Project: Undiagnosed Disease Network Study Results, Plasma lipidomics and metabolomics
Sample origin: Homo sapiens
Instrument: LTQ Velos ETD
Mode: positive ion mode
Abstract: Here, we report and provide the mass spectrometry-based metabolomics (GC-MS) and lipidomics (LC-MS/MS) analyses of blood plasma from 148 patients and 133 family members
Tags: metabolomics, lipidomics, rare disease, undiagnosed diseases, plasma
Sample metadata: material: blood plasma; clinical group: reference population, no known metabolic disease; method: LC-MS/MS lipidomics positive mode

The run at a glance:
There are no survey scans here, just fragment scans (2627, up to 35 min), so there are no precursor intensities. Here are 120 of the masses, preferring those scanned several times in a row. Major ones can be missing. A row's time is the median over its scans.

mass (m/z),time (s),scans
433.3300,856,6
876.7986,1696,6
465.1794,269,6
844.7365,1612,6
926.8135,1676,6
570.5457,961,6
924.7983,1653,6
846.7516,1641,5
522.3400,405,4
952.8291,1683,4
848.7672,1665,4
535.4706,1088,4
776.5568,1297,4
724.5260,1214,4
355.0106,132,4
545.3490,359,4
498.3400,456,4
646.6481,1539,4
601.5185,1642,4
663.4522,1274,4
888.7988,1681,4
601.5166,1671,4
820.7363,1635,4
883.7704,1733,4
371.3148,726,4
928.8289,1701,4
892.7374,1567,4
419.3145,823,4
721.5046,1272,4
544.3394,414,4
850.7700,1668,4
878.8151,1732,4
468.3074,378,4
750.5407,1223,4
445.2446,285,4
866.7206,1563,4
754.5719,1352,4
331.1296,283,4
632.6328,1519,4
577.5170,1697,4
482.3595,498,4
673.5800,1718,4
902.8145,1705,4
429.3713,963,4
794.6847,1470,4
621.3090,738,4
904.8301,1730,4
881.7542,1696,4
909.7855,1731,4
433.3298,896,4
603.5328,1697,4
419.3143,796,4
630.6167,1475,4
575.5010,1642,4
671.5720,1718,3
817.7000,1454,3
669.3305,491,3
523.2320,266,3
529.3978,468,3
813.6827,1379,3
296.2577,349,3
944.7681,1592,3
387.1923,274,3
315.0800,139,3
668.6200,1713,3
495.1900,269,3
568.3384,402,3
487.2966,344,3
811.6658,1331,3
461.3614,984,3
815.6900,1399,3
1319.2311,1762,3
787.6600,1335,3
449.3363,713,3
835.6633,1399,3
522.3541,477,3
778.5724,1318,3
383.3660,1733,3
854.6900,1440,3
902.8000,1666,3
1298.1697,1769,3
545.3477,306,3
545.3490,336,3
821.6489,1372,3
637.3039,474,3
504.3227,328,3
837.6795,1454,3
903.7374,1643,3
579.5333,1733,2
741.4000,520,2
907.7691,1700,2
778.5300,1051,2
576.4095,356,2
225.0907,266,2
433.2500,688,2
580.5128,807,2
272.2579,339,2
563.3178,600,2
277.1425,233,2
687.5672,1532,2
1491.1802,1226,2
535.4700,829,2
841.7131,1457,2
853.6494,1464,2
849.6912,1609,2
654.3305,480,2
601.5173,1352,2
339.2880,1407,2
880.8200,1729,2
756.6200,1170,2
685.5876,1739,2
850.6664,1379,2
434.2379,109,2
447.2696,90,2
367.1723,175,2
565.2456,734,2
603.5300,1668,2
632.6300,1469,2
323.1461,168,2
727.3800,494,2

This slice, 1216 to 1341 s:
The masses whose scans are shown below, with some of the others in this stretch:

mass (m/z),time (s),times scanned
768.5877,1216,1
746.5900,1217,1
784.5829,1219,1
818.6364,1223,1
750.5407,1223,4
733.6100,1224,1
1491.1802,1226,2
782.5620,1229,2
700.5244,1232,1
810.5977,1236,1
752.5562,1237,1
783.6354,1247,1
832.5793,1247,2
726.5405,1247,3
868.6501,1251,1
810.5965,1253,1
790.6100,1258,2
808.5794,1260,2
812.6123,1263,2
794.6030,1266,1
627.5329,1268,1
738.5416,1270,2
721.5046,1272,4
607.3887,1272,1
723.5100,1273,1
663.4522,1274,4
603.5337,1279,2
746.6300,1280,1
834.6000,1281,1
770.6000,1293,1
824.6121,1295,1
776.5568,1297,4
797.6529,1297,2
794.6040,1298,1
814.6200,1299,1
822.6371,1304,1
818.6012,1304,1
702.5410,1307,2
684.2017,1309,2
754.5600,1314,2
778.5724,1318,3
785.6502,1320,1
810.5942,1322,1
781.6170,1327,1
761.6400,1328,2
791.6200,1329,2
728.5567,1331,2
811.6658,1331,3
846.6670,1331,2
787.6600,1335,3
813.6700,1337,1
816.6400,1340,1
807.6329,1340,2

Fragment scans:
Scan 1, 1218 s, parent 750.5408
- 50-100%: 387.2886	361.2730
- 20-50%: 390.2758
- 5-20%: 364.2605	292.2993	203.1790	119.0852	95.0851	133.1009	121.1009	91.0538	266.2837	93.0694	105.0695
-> Composition C43H77NO7P+; not identified further. Confidence 1.00.
Peak formulas, by exact mass:
- m/z 91.0538 C7H7+
- m/z 93.0694 C7H9+
- m/z 95.0851 C7H11+
- m/z 105.0695 C8H9+
- m/z 119.0852 C9H11+
- m/z 121.1009 C9H13+
- m/z 133.1009 C10H13+
- m/z 203.1790 C15H23+
- m/z 266.2837 C18H36N+
- m/z 292.2993 C20H38N+
- m/z 361.2730 C23H37O3+
- m/z 364.2605 C18H39NO4P+
- m/z 387.2886 C25H39O3+
- m/z 390.2758 C20H41NO4P+

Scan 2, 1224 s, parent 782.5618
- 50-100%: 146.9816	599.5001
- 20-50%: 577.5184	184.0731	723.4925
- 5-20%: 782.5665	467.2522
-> [M+Na]+ of PC 34:1, C42H82NO8P. Confidence 0.97.
Peak formulas, by exact mass:
- m/z 146.9816 C2H5NaO4P+
- m/z 467.2522 C23H41NaO6P+
- m/z 577.5184 C37H69O4+
- m/z 723.4925 C39H73NaO8P+
- m/z 782.5665 precursor

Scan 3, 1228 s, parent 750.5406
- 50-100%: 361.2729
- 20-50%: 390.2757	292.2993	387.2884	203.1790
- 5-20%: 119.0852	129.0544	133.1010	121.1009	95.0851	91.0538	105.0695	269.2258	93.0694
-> Composition C43H77NO7P+; not identified further. Confidence 1.00.
Peak formulas, by exact mass:
- m/z 91.0538 C7H7+
- m/z 93.0694 C7H9+
- m/z 95.0851 C7H11+
- m/z 105.0695 C8H9+
- m/z 119.0852 C9H11+
- m/z 121.1009 C9H13+
- m/z 129.0544 C6H9O3+
- m/z 133.1010 C10H13+
- m/z 203.1790 C15H23+
- m/z 269.2258 C20H29+
- m/z 292.2993 C20H38N+
- m/z 361.2729 C23H37O3+
- m/z 387.2884 C25H39O3+
- m/z 390.2757 C20H41NO4P+

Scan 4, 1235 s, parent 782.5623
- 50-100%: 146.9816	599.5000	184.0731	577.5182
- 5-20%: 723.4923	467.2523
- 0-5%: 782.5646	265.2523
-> [M+Na]+ of PC 34:1, C42H82NO8P. Confidence 0.97.
Peak formulas, by exact mass:
- m/z 146.9816 C2H5NaO4P+
- m/z 467.2523 C23H41NaO6P+
- m/z 723.4923 C39H73NaO8P+
- m/z 782.5646 precursor

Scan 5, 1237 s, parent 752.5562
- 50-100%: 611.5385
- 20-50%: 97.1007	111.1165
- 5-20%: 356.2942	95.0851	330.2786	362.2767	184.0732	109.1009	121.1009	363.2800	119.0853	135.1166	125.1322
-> Composition C43H79NO7P+; not identified further. Confidence 0.99.
Peak formulas, by exact mass:
- m/z 95.0851 C7H11+
- m/z 97.1007 C7H13+
- m/z 109.1009 C8H13+
- m/z 111.1165 C8H15+
- m/z 119.0853 C9H11+
- m/z 121.1009 C9H13+
- m/z 125.1322 C9H17+
- m/z 135.1166 C10H15+
- m/z 184.0732 C5H15NO4P+
- m/z 330.2786 C22H36NO+
- m/z 356.2942 C24H38NO+
- m/z 611.5385 C41H71O3+

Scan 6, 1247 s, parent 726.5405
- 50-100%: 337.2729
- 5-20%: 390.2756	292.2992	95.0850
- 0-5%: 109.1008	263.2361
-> Likely formula C41H76NO7P ([M+H]+, ion C41H77NO7P+). Confidence 0.99. Likely class: Glycerophospholipids.
Peak formulas, by exact mass:
- m/z 95.0850 C7H11+
- m/z 109.1008 C8H13+
- m/z 292.2992 C20H38N+
- m/z 337.2729 C21H37O3+
- m/z 390.2756 C20H41NO4P+

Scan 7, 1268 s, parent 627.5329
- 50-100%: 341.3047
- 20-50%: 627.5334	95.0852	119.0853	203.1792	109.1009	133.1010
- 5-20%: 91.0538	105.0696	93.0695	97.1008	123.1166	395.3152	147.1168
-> Likely formula C41H72O5 ([M+H-H2O]+, ion C41H71O4+). Confidence 0.95.
Peak formulas, by exact mass:
- m/z 91.0538 C7H7+
- m/z 93.0695 C7H9+
- m/z 95.0852 C7H11+
- m/z 97.1008 C7H13+
- m/z 105.0696 C8H9+
- m/z 109.1009 C8H13+
- m/z 119.0853 C9H11+
- m/z 123.1166 C9H15+
- m/z 133.1010 C10H13+
- m/z 147.1168 C11H15+
- m/z 203.1792 C15H23+
- m/z 341.3047 C21H41O3+
- m/z 395.3152 C24H43O4+
- m/z 627.5334 precursor

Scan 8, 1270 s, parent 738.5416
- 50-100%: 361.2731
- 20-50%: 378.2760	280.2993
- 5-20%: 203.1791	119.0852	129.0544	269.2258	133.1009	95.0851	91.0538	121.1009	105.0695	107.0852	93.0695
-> Composition C42H77NO7P+; not identified further. Confidence 1.00.
Peak formulas, by exact mass:
- m/z 91.0538 C7H7+
- m/z 93.0695 C7H9+
- m/z 95.0851 C7H11+
- m/z 105.0695 C8H9+
- m/z 107.0852 C8H11+
- m/z 119.0852 C9H11+
- m/z 121.1009 C9H13+
- m/z 129.0544 C6H9O3+
- m/z 133.1009 C10H13+
- m/z 203.1791 C15H23+
- m/z 269.2258 C20H29+
- m/z 280.2993 C19H38N+
- m/z 361.2731 C23H37O3+
- m/z 378.2760 C19H41NO4P+

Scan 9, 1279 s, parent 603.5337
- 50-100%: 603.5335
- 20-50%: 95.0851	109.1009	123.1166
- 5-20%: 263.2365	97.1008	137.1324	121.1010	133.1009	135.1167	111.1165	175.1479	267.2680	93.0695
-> Likely formula C39H72O5 ([M+H-H2O]+, ion C39H71O4+). Confidence 0.92.
Peak formulas, by exact mass:
- m/z 93.0695 C7H9+
- m/z 95.0851 C7H11+
- m/z 97.1008 C7H13+
- m/z 109.1009 C8H13+
- m/z 111.1165 C8H15+
- m/z 121.1010 C9H13+
- m/z 123.1166 C9H15+
- m/z 133.1009 C10H13+
- m/z 135.1167 C10H15+
- m/z 137.1324 C10H17+
- m/z 175.1479 C13H19+
- m/z 263.2365 C18H31O+
- m/z 267.2680 C18H35O+
- m/z 603.5335 precursor

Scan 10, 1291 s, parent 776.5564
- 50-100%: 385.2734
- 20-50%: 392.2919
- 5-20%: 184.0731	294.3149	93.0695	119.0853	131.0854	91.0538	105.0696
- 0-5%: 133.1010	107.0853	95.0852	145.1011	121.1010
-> Composition C45H79NO7P+; not identified further. Confidence 1.00.
Peak formulas, by exact mass:
- m/z 91.0538 C7H7+
- m/z 93.0695 C7H9+
- m/z 95.0852 C7H11+
- m/z 105.0696 C8H9+
- m/z 107.0853 C8H11+
- m/z 119.0853 C9H11+
- m/z 131.0854 C10H11+
- m/z 133.1010 C10H13+
- m/z 145.1011 C11H13+
- m/z 184.0731 C5H15NO4P+
- m/z 294.3149 C20H40N+
- m/z 385.2734 C25H37O3+
- m/z 392.2919 C20H43NO4P+

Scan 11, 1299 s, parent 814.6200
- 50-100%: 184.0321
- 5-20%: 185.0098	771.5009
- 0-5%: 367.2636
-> Tentative composition C46H87NO8P+. What was isolated is the M+2 isotope of that ion.

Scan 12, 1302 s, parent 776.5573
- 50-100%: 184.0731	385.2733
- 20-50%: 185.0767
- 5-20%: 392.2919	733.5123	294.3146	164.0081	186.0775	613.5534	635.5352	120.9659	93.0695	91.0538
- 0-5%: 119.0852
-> Composition C45H79NO7P+; not identified further. Confidence 0.99.
Peak formulas, by exact mass:
- m/z 91.0538 C7H7+
- m/z 93.0695 C7H9+
- m/z 119.0852 C9H11+
- m/z 184.0731 C5H15NO4P+
- m/z 294.3146 C20H40N+
- m/z 385.2733 C25H37O3+
- m/z 392.2919 C20H43NO4P+
- m/z 613.5534 C41H73O3+
- m/z 733.5123 C43H74O7P+

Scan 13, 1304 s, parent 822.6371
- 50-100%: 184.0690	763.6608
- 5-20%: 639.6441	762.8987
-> Tentative composition C48H89NO7P+. This scan alone may not settle the call.

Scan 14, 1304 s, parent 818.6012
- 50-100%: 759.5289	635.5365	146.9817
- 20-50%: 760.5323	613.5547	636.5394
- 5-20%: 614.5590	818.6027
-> Likely formula C46H86NO7P ([M+Na]+, ion C46H86NNaO7P+). Confidence 0.97. Likely class: Glycerophospholipids.
Peak formulas, by exact mass:
- m/z 146.9817 C2H5NaO4P+
- m/z 759.5289 C43H77NaO7P+
- m/z 818.6027 precursor

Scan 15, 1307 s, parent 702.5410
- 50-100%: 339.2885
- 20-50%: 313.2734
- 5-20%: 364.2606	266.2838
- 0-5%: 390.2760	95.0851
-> Likely formula C39H76NO7P ([M+H]+, ion C39H77NO7P+). Confidence 0.98.
Peak formulas, by exact mass:
- m/z 266.2838 C18H36N+
- m/z 313.2734 C19H37O3+
- m/z 339.2885 C21H39O3+
- m/z 364.2606 C18H39NO4P+
- m/z 390.2760 C20H41NO4P+

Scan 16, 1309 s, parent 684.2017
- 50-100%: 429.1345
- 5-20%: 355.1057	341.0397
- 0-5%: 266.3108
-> Reads as siloxane background ion. This scan alone may not settle the call. Confidence 0.93.

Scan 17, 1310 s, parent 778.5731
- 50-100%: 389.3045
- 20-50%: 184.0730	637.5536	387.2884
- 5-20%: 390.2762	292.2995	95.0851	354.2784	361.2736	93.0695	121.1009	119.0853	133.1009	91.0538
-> Composition C45H81NO7P+; not identified further. Confidence 1.00.
Peak formulas, by exact mass:
- m/z 91.0538 C7H7+
- m/z 93.0695 C7H9+
- m/z 95.0851 C7H11+
- m/z 119.0853 C9H11+
- m/z 121.1009 C9H13+
- m/z 133.1009 C10H13+
- m/z 184.0730 C5H15NO4P+
- m/z 292.2995 C20H38N+
- m/z 354.2784 C24H36NO+
- m/z 361.2736 C23H37O3+
- m/z 387.2884 C25H39O3+
- m/z 389.3045 C25H41O3+
- m/z 390.2762 C20H41NO4P+
- m/z 637.5536 C43H73O3+

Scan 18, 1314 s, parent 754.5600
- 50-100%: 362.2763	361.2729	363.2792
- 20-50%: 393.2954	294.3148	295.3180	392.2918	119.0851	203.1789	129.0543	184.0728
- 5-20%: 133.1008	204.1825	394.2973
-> Fragments with one fitting formula: 133.1008 C10H13+, 129.0543 C6H9O3+, 119.0851 C9H11+.

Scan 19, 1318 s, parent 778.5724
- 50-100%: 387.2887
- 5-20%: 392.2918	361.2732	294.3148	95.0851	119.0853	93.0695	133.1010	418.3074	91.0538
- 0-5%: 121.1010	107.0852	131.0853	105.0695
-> Composition C45H81NO7P+; not identified further. Confidence 1.00.
Peak formulas, by exact mass:
- m/z 91.0538 C7H7+
- m/z 93.0695 C7H9+
- m/z 95.0851 C7H11+
- m/z 105.0695 C8H9+
- m/z 107.0852 C8H11+
- m/z 119.0853 C9H11+
- m/z 121.1010 C9H13+
- m/z 131.0853 C10H11+
- m/z 133.1010 C10H13+
- m/z 294.3148 C20H40N+
- m/z 361.2732 C23H37O3+
- m/z 387.2887 C25H39O3+
- m/z 392.2918 C20H43NO4P+
- m/z 418.3074 C22H45NO4P+

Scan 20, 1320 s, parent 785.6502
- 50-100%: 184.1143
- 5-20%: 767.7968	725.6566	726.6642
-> Tentative composition C45H90N2O6P+. This scan alone may not settle the call. Some main peaks are unassigned, so the spectrum may be mixed.

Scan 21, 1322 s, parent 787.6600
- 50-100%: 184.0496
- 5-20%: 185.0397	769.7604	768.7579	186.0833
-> Tentatively the lipid SM 40:2;O2 (C45H89N2O6P, [M+H]+). What was isolated is the M+2 isotope of that ion. Confidence 0.57.

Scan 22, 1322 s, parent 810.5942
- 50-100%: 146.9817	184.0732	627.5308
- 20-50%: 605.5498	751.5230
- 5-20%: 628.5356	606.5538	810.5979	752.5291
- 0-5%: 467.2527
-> Tentative composition C44H86NNaO8P+. This scan alone may not settle the call. Confidence 0.86.
Peak formulas, by exact mass:
- m/z 146.9817 C2H5NaO4P+
- m/z 467.2527 C23H41NaO6P+
- m/z 605.5498 C39H73O4+
- m/z 751.5230 C41H77NaO8P+
- m/z 810.5979 precursor

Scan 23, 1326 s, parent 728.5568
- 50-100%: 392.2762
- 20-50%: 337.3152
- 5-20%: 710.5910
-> Composition C41H79NO7P+; not identified further. This scan alone may not settle the call.

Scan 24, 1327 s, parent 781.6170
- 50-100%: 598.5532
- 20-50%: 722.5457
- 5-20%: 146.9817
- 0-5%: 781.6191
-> Likely formula C43H87N2O6P ([M+Na]+, ion C43H87N2NaO6P+). Confidence 0.95.
Peak formulas, by exact mass:
- m/z 146.9817 C2H5NaO4P+
- m/z 722.5457 C40H78NNaO6P+
- m/z 781.6191 precursor

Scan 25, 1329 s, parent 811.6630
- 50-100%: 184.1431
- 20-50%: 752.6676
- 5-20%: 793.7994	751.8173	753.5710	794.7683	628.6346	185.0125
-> Tentative composition C47H92N2O6P+. This scan alone may not settle the call. Some main peaks are unassigned, so the spectrum may be mixed.

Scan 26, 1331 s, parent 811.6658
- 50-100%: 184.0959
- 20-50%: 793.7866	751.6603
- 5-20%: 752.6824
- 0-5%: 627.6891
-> Probably SM 42:3;O2, C47H91N2O6P, as [M+H]+. This scan alone may not settle the call. Confidence 0.76.
Peak formulas, by exact mass:
- m/z 184.0959 C9H14NO3+

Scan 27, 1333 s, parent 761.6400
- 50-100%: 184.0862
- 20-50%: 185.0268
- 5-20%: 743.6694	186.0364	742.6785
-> Tentatively the lipid SM 38:1;O2 (C43H87N2O6P, [M+H]+). What was isolated is the M+2 isotope of that ion. Confidence 0.53.

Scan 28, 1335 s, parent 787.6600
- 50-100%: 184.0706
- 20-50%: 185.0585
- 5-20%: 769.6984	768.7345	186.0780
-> Tentative composition C45H90N2O6P+. What was isolated is the M+2 isotope of that ion.

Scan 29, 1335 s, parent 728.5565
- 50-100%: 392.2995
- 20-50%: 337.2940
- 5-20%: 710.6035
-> Composition C41H79NO7P+; not identified further. This scan alone may not settle the call.

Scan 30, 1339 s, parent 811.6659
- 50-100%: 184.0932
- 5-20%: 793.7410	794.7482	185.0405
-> Tentative composition C47H92N2O6P+. This scan alone may not settle the call.

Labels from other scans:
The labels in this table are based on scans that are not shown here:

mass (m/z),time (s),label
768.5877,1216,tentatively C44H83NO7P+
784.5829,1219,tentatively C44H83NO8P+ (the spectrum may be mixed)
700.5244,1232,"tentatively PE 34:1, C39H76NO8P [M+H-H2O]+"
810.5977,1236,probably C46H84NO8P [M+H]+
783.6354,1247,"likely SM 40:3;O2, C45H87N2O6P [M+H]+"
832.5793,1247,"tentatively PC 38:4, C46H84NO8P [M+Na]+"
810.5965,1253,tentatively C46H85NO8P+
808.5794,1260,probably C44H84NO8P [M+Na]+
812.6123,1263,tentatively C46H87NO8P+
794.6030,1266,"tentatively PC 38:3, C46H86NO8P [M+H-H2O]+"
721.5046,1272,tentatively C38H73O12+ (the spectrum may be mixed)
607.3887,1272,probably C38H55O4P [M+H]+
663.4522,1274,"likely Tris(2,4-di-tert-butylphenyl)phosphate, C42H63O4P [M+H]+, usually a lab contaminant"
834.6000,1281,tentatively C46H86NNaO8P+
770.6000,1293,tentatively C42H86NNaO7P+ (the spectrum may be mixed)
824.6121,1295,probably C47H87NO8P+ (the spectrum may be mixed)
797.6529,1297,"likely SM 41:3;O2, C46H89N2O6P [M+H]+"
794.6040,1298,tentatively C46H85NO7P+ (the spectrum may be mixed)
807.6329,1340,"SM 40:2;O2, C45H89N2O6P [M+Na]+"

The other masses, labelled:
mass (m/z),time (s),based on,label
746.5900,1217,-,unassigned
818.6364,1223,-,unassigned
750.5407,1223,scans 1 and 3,C43H77NO7P+
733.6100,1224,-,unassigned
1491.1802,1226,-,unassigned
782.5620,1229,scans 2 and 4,"PC 34:1, C42H82NO8P [M+Na]+"
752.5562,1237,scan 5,C43H79NO7P+
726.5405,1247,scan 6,probably C41H76NO7P [M+H]+
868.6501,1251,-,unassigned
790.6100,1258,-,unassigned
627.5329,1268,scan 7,probably C41H72O5 [M+H-H2O]+
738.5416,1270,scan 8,C42H77NO7P+
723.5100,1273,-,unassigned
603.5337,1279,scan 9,probably C39H72O5 [M+H-H2O]+
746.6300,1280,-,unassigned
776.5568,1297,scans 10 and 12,C45H79NO7P+
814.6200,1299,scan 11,perhaps an isotope peak of C46H87NO8P+
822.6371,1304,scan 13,tentatively C48H89NO7P+
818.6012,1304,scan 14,probably C46H86NO7P [M+Na]+
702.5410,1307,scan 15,probably C39H76NO7P [M+H]+
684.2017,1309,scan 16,probably a siloxane background ion
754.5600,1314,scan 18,unassigned
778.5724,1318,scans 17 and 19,C45H81NO7P+
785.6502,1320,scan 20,tentatively C45H90N2O6P+ (the spectrum may be mixed)
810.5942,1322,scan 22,tentatively C44H86NNaO8P+
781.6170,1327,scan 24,probably C43H87N2O6P [M+Na]+
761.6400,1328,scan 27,perhaps an isotope peak of C43H88N2O6P+
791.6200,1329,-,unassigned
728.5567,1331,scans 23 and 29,probably C41H79NO7P+
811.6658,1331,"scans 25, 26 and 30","likely SM 42:3;O2, C47H91N2O6P [M+H]+"
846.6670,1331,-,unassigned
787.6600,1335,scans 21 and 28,perhaps an isotope peak of C45H90N2O6P+
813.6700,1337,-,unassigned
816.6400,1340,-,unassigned